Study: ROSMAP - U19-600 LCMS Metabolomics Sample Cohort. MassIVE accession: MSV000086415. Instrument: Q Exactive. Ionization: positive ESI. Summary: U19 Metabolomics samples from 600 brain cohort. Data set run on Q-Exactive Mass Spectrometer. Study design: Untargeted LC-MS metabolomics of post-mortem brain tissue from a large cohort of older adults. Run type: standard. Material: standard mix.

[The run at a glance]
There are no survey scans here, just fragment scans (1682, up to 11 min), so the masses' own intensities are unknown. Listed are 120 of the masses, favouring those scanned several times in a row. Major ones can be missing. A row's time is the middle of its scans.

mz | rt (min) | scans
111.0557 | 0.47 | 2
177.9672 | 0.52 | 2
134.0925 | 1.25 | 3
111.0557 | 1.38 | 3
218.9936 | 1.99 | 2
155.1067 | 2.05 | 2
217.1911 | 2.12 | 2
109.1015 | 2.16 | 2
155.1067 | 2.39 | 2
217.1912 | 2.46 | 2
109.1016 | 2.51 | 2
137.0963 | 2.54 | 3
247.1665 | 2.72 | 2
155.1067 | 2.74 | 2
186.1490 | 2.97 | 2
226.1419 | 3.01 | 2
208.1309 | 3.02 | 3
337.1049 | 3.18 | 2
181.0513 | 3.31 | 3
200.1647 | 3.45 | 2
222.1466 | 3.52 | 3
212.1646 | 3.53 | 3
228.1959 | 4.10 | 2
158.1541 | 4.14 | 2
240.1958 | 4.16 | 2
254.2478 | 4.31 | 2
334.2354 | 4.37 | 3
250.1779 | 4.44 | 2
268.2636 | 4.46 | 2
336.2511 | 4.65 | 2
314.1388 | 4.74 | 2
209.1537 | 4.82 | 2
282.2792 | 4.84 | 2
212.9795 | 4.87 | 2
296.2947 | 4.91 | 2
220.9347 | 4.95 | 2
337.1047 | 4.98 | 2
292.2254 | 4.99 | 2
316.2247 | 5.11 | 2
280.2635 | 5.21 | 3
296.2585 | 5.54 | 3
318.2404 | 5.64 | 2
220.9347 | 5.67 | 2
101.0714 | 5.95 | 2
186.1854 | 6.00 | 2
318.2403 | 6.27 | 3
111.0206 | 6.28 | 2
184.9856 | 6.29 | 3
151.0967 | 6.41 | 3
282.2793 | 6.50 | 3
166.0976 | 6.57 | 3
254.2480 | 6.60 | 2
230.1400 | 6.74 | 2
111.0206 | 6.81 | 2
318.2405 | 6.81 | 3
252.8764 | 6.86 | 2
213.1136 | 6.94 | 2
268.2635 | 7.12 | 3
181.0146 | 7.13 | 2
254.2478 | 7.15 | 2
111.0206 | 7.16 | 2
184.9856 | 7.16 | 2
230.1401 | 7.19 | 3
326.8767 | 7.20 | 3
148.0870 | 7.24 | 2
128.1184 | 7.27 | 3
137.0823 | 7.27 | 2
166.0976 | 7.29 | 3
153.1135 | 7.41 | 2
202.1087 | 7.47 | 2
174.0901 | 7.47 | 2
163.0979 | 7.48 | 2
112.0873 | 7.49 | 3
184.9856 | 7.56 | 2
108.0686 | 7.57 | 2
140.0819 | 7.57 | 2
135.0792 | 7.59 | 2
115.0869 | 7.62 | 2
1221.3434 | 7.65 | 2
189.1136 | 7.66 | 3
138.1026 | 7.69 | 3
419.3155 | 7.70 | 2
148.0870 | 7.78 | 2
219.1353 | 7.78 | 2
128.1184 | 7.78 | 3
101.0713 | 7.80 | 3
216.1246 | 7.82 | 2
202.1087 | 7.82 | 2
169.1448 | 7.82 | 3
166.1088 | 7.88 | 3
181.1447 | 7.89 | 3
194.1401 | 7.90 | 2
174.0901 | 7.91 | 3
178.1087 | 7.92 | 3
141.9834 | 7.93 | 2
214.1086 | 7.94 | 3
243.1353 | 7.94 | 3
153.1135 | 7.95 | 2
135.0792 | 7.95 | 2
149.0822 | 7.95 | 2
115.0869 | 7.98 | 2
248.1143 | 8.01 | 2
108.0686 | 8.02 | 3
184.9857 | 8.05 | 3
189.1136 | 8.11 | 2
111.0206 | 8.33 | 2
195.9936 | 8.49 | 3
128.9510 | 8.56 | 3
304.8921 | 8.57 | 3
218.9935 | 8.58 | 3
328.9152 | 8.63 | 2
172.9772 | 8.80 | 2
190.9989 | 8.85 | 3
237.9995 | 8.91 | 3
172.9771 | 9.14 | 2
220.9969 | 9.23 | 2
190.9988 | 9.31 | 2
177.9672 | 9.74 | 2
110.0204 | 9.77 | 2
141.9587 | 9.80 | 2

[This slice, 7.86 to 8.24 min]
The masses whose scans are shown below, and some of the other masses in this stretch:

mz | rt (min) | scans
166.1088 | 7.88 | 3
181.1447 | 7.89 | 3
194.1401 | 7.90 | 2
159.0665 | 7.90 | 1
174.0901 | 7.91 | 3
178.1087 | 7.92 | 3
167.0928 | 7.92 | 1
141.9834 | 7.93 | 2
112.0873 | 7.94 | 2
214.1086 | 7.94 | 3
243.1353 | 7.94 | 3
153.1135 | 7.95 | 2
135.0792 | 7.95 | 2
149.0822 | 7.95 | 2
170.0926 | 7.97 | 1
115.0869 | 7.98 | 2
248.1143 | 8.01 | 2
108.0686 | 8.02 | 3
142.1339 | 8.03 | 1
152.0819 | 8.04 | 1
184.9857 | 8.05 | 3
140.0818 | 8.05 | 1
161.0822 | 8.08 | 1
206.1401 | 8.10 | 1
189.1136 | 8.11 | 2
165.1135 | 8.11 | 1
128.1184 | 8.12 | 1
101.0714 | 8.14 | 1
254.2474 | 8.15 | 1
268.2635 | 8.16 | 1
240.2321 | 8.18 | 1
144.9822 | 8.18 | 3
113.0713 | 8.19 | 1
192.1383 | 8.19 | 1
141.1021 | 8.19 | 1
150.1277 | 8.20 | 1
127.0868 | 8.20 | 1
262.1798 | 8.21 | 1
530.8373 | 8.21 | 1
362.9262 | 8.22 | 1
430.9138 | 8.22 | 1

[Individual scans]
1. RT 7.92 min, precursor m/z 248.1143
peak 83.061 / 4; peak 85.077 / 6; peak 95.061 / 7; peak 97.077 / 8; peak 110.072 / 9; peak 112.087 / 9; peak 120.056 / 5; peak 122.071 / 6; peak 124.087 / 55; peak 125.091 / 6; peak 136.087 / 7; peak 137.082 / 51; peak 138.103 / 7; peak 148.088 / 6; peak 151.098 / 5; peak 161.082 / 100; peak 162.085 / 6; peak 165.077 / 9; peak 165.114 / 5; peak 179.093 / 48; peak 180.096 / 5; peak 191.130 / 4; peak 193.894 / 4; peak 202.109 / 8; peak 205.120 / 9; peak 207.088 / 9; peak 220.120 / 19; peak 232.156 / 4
Tentative composition C11H14N5O2+.
Annotated peaks:
  220.120: C10H14N5O+ (loss of CO)
  207.088: C9H11N4O2+ (loss of C2H3N)
  202.109: C10H12N5+ (loss of CH2O2)
  179.093: C8H11N4O+ (loss of C3H3NO)
  165.114: C8H13N4+ (loss of C3HNO2)
  165.077: C7H9N4O+ (loss of C4H5NO)
  161.082: C8H9N4+ (loss of C3H5NO2)
  151.098: C7H11N4+ (loss of C4H3NO2)
  148.088: C8H10N3+
  138.103: C7H12N3+
  137.082: C6H9N4+
  136.087: C7H10N3+
  124.087: C6H10N3+
  122.071: C6H8N3+
  120.056: C6H6N3+
  112.087: C5H10N3+
  110.072: C5H8N3+
  97.077: C5H9N2+
  95.061: C5H7N2+
  85.077: C4H9N2+

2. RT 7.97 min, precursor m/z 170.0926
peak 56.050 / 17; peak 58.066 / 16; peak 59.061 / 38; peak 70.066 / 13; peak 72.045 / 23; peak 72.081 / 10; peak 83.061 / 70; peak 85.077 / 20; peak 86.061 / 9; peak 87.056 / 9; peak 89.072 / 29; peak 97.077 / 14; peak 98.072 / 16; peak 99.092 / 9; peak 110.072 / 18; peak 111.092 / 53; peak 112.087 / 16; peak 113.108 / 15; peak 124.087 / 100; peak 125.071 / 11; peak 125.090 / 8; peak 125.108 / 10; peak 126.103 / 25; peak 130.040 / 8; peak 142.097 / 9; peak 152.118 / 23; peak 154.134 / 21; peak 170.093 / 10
Ion C7H12N3O2+, likely [M+H]+ of C7H11N3O2; structure open.
Ranked candidates:
  6% 1-Methyl-L-histidine, Cn1cnc(CC(N)C(=O)O)c1 as [M+H]+
  6% 3-methylhistidine, C[n+]1c[nH]cc1CC(N)C(=O)O as [M+H]+
  4% 2-(1H-imidazol-5-ylmethylamino)propanoic acid, CC(NCc1cnc[nH]1)C(=O)O as [M+H]+
  84% other
Annotated peaks:
  170.093: C7H12N3O2+ precursor
  142.097: C6H12N3O+ (loss of CO)
  126.103: C6H12N3+ (loss of CO2)
  125.071: C6H9N2O+ (loss of CH3NO)
  124.087: C6H10N3+ (loss of CH2O2)
  112.087: C5H10N3+ (loss of C2H2O2)
  111.092: C6H11N2+ (loss of CHNO2)
  110.072: C5H8N3+ (loss of C2H4O2)
  99.092: C5H11N2+ (loss of C2HNO2)
  98.072: C4H8N3+ (loss of C3H4O2)
  97.077: C5H9N2+ (loss of C2H3NO2)
  89.072: C3H9N2O+ (loss of C4H3NO)
  87.056: C3H7N2O+ (loss of C4H5NO)
  86.061: C4H8NO+ (loss of C3H4N2O)
  85.077: C4H9N2+ (loss of C3H3NO2)
  83.061: C4H7N2+ (loss of C3H5NO2)
  72.081: C4H10N+ (loss of C3H2N2O2)
  72.045: C3H6NO+ (loss of C4H6N2O)
  70.066: C4H8N+
  59.061: C2H7N2+
  58.066: C3H8N+
  56.050: C3H6N+

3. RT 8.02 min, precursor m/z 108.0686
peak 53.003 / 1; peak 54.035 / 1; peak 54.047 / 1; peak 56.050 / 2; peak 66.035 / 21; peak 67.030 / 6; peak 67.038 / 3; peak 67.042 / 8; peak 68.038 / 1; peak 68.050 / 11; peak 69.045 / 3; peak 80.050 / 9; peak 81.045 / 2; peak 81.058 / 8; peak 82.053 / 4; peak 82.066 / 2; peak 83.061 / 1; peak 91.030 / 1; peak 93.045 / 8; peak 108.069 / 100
Mass differences fit HCN to 81.058. Fragments with one fitting formula: 93.045 C5H5N2+, 81.045 C4H5N2+, 80.050 C5H6N+.

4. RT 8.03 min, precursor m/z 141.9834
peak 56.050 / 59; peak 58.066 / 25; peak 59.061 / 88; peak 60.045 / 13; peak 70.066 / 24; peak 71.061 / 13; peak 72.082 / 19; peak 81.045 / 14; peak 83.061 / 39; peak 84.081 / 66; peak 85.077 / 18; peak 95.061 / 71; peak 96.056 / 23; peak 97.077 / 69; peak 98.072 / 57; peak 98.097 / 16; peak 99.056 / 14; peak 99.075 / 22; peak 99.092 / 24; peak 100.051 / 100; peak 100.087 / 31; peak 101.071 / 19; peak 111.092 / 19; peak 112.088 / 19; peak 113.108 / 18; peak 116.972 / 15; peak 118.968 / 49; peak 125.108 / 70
Reads as inorganic or metal-containing ion. This scan alone may not settle the call.

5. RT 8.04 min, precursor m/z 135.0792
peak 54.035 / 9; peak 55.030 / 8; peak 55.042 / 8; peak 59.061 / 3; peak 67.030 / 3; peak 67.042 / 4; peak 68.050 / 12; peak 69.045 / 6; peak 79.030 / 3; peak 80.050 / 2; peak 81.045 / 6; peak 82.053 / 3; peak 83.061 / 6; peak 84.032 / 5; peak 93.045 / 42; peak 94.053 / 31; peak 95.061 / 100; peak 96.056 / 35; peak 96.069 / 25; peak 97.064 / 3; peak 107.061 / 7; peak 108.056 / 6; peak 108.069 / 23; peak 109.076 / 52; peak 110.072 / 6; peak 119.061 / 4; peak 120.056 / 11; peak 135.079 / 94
Mass differences fit HCN to 108.069. Fragments with one fitting formula: 120.056 C6H6N3+, 108.056 C5H6N3+, 107.061 C6H7N2+, 96.056 C4H6N3+, 95.061 C5H7N2+, 93.045 C5H5N2+, 83.061 C4H7N2+, 81.045 C4H5N2+.

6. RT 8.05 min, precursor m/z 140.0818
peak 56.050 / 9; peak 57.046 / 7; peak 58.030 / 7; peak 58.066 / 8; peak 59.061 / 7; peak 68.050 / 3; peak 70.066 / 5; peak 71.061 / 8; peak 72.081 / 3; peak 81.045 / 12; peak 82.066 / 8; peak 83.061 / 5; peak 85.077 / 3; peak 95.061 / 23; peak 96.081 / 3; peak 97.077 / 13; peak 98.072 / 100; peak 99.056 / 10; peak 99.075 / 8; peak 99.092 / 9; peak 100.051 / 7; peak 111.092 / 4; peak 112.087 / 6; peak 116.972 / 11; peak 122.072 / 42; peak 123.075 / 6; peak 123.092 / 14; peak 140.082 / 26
Ion C6H10N3O+, likely [M+H]+ of C6H9N3O; structure open.
Annotated peaks:
  140.082: C6H10N3O+ precursor
  122.072: C6H8N3+ (loss of H2O)
  112.087: C5H10N3+ (loss of CO)
  100.051: C3H6N3O+ (loss of C3H4)
  99.056: C4H7N2O+ (loss of C2H3N)
  98.072: C4H8N3+ (loss of C2H2O)
  97.077: C5H9N2+ (loss of HNCO)
  95.061: C5H7N2+ (loss of CH3NO)
  83.061: C4H7N2+ (loss of C2H3NO)
  82.066: C5H8N+ (loss of CH2N2O)
  81.045: C4H5N2+ (loss of C2H5NO)
  71.061: C3H7N2+ (loss of C3H3NO)
  70.066: C4H8N+ (loss of C2H2N2O)
  59.061: C2H7N2+ (loss of C4H3NO)
  58.066: C3H8N+ (loss of C3H2N2O)
  58.030: C2H4NO+ (loss of C4H6N2)
  57.046: C2H5N2+ (loss of C4H5NO)
  56.050: C3H6N+ (loss of C3H4N2O)

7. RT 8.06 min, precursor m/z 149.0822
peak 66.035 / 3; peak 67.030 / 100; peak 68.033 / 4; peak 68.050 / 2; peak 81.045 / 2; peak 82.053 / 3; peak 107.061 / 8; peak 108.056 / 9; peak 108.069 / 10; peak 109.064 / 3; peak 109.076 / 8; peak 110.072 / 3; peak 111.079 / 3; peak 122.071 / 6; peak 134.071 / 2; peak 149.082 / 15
Ion C7H9N4+, likely [M+H]+ of C7H8N4; structure open.
Ranked candidates for C7H8N4 [M+H]+:
  23% (2,6-dimethylpyrimidin-4-yl)cyanamide, Cc1cc(NC#N)nc(C)n1
  14% (4,6-Dimethylpyrimidin-2-yl)cyanamide, Cc1cc(C)nc(NC#N)n1
  10% 5,7-dimethyl-[1,2,4]triazolo[1,5-a]pyrimidine, Cc1cc(C)n2ncnc2n1
  53% other
Annotated peaks:
  149.082: C7H9N4+ precursor
  122.071: C6H8N3+ (loss of HCN)
  109.076: C6H9N2+ (loss of CN2)
  108.069: C6H8N2+•
  108.056: C5H6N3+ (loss of C2H3N)
  107.061: C6H7N2+ (loss of CH2N2)
  67.030: C3H3N2+ (loss of C4H6N2)

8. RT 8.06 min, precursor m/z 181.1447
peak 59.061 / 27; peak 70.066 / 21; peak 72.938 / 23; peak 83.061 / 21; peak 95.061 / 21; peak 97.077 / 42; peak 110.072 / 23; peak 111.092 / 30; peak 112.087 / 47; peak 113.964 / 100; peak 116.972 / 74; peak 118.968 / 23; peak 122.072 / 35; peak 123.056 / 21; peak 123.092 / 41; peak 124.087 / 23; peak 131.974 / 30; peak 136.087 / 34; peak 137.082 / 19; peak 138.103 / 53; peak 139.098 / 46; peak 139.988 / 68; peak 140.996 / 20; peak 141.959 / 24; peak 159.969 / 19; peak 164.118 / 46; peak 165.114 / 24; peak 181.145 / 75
Composition C9H17N4+; not identified further. This ion alone may not settle the call.
Annotated peaks:
  181.145: C9H17N4+ precursor
  165.114: C8H13N4+ (loss of CH4)
  164.118: C9H14N3+ (loss of NH3)
  139.098: C6H11N4+ (loss of C3H6)
  138.103: C7H12N3+ (loss of C2H5N)
  137.082: C6H9N4+ (loss of C3H8)
  136.087: C7H10N3+ (loss of C2H7N)
  124.087: C6H10N3+ (loss of C3H7N)
  123.092: C7H11N2+ (loss of C2H6N2)
  122.072: C6H8N3+ (loss of C3H9N)
  112.087: C5H10N3+ (loss of C4H7N)
  111.092: C6H11N2+ (loss of C3H6N2)
  110.072: C5H8N3+ (loss of C4H9N)
  97.077: C5H9N2+ (loss of C4H8N2)
  95.061: C5H7N2+ (loss of C4H10N2)
  83.061: C4H7N2+ (loss of C5H10N2)
  70.066: C4H8N+
  59.061: C2H7N2+

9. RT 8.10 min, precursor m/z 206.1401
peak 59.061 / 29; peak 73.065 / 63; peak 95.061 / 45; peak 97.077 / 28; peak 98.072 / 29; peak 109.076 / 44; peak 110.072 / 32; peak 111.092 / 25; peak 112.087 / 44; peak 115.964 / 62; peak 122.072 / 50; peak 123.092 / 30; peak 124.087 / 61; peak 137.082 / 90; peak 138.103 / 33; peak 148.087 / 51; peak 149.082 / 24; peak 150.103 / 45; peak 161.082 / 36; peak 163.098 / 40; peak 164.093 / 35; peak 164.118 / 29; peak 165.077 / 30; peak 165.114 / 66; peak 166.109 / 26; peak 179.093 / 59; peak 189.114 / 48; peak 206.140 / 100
Tentative composition C10H16N5+.
Annotated peaks:
  206.140: C10H16N5+ precursor
  189.114: C10H13N4+ (loss of NH3)
  166.109: C7H12N5+ (loss of C3H4)
  165.114: C8H13N4+ (loss of C2H3N)
  164.118: C9H14N3+ (loss of CH2N2)
  164.093: C7H10N5+ (loss of C3H6)
  163.098: C8H11N4+ (loss of C2H5N)
  161.082: C8H9N4+ (loss of C2H7N)
  150.103: C8H12N3+ (loss of C2H4N2)
  149.082: C7H9N4+ (loss of C3H7N)
  148.087: C8H10N3+ (loss of C2H6N2)
  138.103: C7H12N3+ (loss of C3H4N2)
  137.082: C6H9N4+ (loss of C4H7N)
  124.087: C6H10N3+ (loss of C4H6N2)
  123.092: C7H11N2+ (loss of C3H5N3)
  122.072: C6H8N3+ (loss of C4H8N2)
  112.087: C5H10N3+ (loss of C5H6N2)
  111.092: C6H11N2+ (loss of C4H5N3)
  110.072: C5H8N3+ (loss of C5H8N2)
  109.076: C6H9N2+ (loss of C4H7N3)
  98.072: C4H8N3+
  97.077: C5H9N2+
  95.061: C5H7N2+
  59.061: C2H7N2+

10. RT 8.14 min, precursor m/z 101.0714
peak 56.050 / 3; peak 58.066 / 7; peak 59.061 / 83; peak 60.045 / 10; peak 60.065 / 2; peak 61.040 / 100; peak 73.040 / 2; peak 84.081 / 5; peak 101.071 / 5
Tentative composition C4H9N2O+.
Annotated peaks:
  101.071: C4H9N2O+ precursor
  60.045: C2H6NO+ (loss of C2H3N)
  59.061: C2H7N2+ (loss of C2H2O)
  58.066: C3H8N+ (loss of HNCO)

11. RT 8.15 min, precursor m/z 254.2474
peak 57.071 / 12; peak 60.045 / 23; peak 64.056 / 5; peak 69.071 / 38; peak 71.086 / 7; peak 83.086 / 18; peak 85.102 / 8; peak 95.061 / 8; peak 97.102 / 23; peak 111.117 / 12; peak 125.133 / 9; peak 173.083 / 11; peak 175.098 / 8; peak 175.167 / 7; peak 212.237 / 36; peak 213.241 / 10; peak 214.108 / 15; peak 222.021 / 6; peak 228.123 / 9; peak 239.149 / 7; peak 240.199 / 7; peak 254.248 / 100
Ion C16H32NO+, likely [M+H]+ of C16H31NO; structure open.
Annotated peaks:
  254.248: C16H32NO+ precursor
  212.237: C14H30N+ (loss of C2H2O)
  125.133: C9H17+
  111.117: C8H15+
  97.102: C7H13+
  85.102: C6H13+
  83.086: C6H11+
  71.086: C5H11+
  69.071: C5H9+
  60.045: C2H6NO+
  57.071: C4H9+

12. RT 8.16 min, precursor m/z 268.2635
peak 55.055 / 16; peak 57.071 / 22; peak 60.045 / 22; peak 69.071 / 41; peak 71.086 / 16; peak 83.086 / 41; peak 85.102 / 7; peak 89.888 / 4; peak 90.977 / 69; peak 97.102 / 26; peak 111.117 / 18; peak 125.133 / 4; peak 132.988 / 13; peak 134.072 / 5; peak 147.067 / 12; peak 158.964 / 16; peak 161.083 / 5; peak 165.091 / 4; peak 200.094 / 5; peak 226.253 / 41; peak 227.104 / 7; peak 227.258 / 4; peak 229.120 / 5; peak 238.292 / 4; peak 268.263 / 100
Tentative composition C17H34NO+.
Ranked candidates for C17H33NO [M+H]+:
  28% N-[(E)-pentadec-2-enyl]acetamide, CCCCCCCCCCCCC=CCNC(C)=O
  72% other
Annotated peaks:
  268.263: C17H34NO+ precursor
  226.253: C15H32N+ (loss of C2H2O)
  125.133: C9H17+
  111.117: C8H15+
  97.102: C7H13+
  85.102: C6H13+
  83.086: C6H11+
  71.086: C5H11+
  69.071: C5H9+
  60.045: C2H6NO+
  57.071: C4H9+
  55.055: C4H7+

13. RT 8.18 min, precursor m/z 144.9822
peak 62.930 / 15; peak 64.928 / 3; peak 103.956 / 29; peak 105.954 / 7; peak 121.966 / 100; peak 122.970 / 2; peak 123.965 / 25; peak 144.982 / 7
Reads as inorganic or metal-containing ion.

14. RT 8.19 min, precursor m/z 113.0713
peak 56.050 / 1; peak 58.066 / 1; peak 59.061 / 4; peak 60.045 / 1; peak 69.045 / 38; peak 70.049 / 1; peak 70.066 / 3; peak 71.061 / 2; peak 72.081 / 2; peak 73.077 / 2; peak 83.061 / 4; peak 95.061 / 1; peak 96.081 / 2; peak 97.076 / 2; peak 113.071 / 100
Ion C5H9N2O+, likely [M+H]+ of C5H8N2O; structure open.
Ranked candidates for C5H8N2O [M+H]+:
  28% OCCn1ccnc1
  72% other
Annotated peaks:
  113.071: C5H9N2O+ precursor
  83.061: C4H7N2+ (loss of CH2O)
  71.061: C3H7N2+ (loss of C2H2O)
  70.066: C4H8N+ (loss of HNCO)
  69.045: C3H5N2+ (loss of C2H4O)
  59.061: C2H7N2+ (loss of C3H2O)

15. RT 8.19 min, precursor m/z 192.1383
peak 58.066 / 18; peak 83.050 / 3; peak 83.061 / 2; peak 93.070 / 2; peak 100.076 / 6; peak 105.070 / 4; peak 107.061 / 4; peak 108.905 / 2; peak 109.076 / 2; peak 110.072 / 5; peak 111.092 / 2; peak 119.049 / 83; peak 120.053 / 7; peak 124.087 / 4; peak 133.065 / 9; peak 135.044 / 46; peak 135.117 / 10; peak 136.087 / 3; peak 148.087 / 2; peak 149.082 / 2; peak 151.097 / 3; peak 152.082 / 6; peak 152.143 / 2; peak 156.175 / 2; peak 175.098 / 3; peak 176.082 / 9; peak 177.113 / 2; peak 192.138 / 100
[M+H]+ of C12H17NO, probably DEET, CCN(CC)C(=O)c1cccc(C)c1.
Ranked candidates for C12H17NO [M+H]+:
  86% DEET, CCN(CC)C(=O)c1cccc(C)c1
  3% N,N-diethyl-4-methylbenzamide, CCN(CC)C(=O)c1ccc(C)cc1
  11% other
Annotated peaks:
  192.138: C12H18NO+ precursor
  135.117: C10H15+ (loss of C2H3NO)
  133.065: C9H9O+ (loss of C3H9N)
  119.049: C8H7O+ from *C(=O)c1cccc(C)c1
  105.070: C8H9+ (loss of C4H9NO)
  100.076: C5H10NO+ from *C(=O)N(CC)CC
  58.066: C3H8N+

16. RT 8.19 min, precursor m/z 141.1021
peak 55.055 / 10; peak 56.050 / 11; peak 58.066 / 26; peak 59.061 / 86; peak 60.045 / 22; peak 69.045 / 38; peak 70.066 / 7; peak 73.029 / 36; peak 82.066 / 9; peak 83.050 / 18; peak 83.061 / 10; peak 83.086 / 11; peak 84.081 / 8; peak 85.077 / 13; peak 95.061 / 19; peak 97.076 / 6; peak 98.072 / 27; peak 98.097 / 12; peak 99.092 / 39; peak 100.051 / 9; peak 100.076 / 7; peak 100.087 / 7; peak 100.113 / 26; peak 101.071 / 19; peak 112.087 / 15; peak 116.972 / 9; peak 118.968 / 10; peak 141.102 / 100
Ion C7H13N2O+, likely [M+H]+ of C7H12N2O; structure open.
Annotated peaks:
  141.102: C7H13N2O+ precursor
  101.071: C4H9N2O+ (loss of C3H4)
  100.076: C5H10NO+ (loss of C2H3N)
  99.092: C5H11N2+ (loss of C2H2O)
  98.097: C6H12N+ (loss of HNCO)
  97.076: C5H9N2+ (loss of C2H4O)
  95.061: C5H7N2+ (loss of C2H6O)
  85.077: C4H9N2+ (loss of C3H4O)
  84.081: C5H10N+ (loss of C2H3NO)
  83.086: C6H11+ (loss of CH2N2O)
  83.061: C4H7N2+ (loss of C3H6O)
  83.050: C5H7O+ (loss of C2H6N2)
  82.066: C5H8N+ (loss of C2H5NO)
  70.066: C4H8N+ (loss of C3H5NO)
  69.045: C3H5N2+ (loss of C4H8O)
  60.045: C2H6NO+ (loss of C5H7N)
  59.061: C2H7N2+ (loss of C5H6O)
  58.066: C3H8N+ (loss of C4H5NO)
  56.050: C3H6N+ (loss of C4H7NO)
  55.055: C4H7+ (loss of C3H6N2O)

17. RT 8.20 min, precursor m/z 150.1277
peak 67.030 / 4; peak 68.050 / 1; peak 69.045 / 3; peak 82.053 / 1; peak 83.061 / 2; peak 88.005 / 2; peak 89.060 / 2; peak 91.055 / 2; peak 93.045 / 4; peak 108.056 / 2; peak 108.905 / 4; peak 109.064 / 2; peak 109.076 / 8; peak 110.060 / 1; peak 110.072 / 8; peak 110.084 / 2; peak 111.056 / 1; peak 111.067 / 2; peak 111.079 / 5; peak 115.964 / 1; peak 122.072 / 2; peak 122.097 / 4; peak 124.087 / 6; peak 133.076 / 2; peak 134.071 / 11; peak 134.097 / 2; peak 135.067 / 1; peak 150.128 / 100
Tentative composition C10H16N+. The call may need more than this one scan.

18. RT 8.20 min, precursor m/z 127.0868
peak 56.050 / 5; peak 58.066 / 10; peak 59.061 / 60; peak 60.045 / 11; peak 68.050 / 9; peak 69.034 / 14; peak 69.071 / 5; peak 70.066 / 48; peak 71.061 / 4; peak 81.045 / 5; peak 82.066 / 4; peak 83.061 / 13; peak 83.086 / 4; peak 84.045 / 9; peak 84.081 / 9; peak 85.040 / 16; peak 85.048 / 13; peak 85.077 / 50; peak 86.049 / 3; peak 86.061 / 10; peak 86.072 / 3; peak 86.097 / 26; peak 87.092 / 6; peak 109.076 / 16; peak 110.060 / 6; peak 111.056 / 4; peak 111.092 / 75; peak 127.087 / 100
Ion C6H11N2O+, likely [M+H]+ of C6H10N2O; structure open.
Annotated peaks:
  127.087: C6H11N2O+ precursor
  111.056: C5H7N2O+ (loss of CH4)
  110.060: C6H8NO+ (loss of NH3)
  109.076: C6H9N2+ (loss of H2O)
  86.061: C4H8NO+ (loss of C2H3N)
  85.077: C4H9N2+ (loss of C2H2O)
  85.040: C3H5N2O+ (loss of C3H6)
  84.081: C5H10N+ (loss of HNCO)
  84.045: C4H6NO+ (loss of C2H5N)
  83.061: C4H7N2+ (loss of C2H4O)
  82.066: C5H8N+ (loss of CH3NO)
  81.045: C4H5N2+ (loss of C2H6O)
  71.061: C3H7N2+ (loss of C3H4O)
  70.066: C4H8N+ (loss of C2H3NO)
  69.071: C5H9+ (loss of CH2N2O)
  69.034: C4H5O+ (loss of C2H6N2)
  68.050: C4H6N+ (loss of C2H5NO)
  60.045: C2H6NO+ (loss of C4H5N)
  59.061: C2H7N2+ (loss of C4H4O)
  58.066: C3H8N+ (loss of C3H3NO)
  56.050: C3H6N+ (loss of C3H5NO)

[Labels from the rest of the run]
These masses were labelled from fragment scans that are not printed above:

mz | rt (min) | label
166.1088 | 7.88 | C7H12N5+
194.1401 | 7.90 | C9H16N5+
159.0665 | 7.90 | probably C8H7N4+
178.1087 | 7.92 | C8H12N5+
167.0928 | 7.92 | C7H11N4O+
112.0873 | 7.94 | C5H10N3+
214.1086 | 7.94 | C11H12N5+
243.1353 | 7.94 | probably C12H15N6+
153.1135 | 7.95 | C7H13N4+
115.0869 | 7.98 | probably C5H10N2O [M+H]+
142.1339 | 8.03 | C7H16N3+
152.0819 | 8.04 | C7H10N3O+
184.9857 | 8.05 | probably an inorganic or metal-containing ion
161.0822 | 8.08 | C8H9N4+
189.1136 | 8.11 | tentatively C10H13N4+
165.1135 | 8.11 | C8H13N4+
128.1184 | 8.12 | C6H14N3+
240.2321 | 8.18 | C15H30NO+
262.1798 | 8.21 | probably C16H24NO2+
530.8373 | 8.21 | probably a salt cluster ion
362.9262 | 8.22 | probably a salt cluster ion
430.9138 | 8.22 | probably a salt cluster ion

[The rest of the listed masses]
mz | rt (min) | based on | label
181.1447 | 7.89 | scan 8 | probably C9H17N4+
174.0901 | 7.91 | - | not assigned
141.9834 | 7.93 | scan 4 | probably an inorganic or metal-containing ion
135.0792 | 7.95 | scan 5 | not assigned
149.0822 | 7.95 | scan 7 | probably C7H8N4 [M+H]+
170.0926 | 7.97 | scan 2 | probably C7H11N3O2 [M+H]+
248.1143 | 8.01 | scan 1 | tentatively C11H14N5O2+
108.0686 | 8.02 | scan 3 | not assigned
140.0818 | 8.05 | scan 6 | probably C6H9N3O [M+H]+
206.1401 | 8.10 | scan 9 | tentatively C10H16N5+
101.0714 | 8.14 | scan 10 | tentatively C4H9N2O+
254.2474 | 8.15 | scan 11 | probably C16H31NO [M+H]+
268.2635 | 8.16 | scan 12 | tentatively C17H34NO+
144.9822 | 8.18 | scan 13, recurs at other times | probably an inorganic or metal-containing ion (perhaps background, or a peak's tail)
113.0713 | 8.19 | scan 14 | probably C5H8N2O [M+H]+
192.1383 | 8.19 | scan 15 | likely DEET, C12H17NO [M+H]+
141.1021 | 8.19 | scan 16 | probably C7H12N2O [M+H]+
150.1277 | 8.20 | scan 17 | tentatively C10H16N+
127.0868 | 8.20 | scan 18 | probably C6H10N2O [M+H]+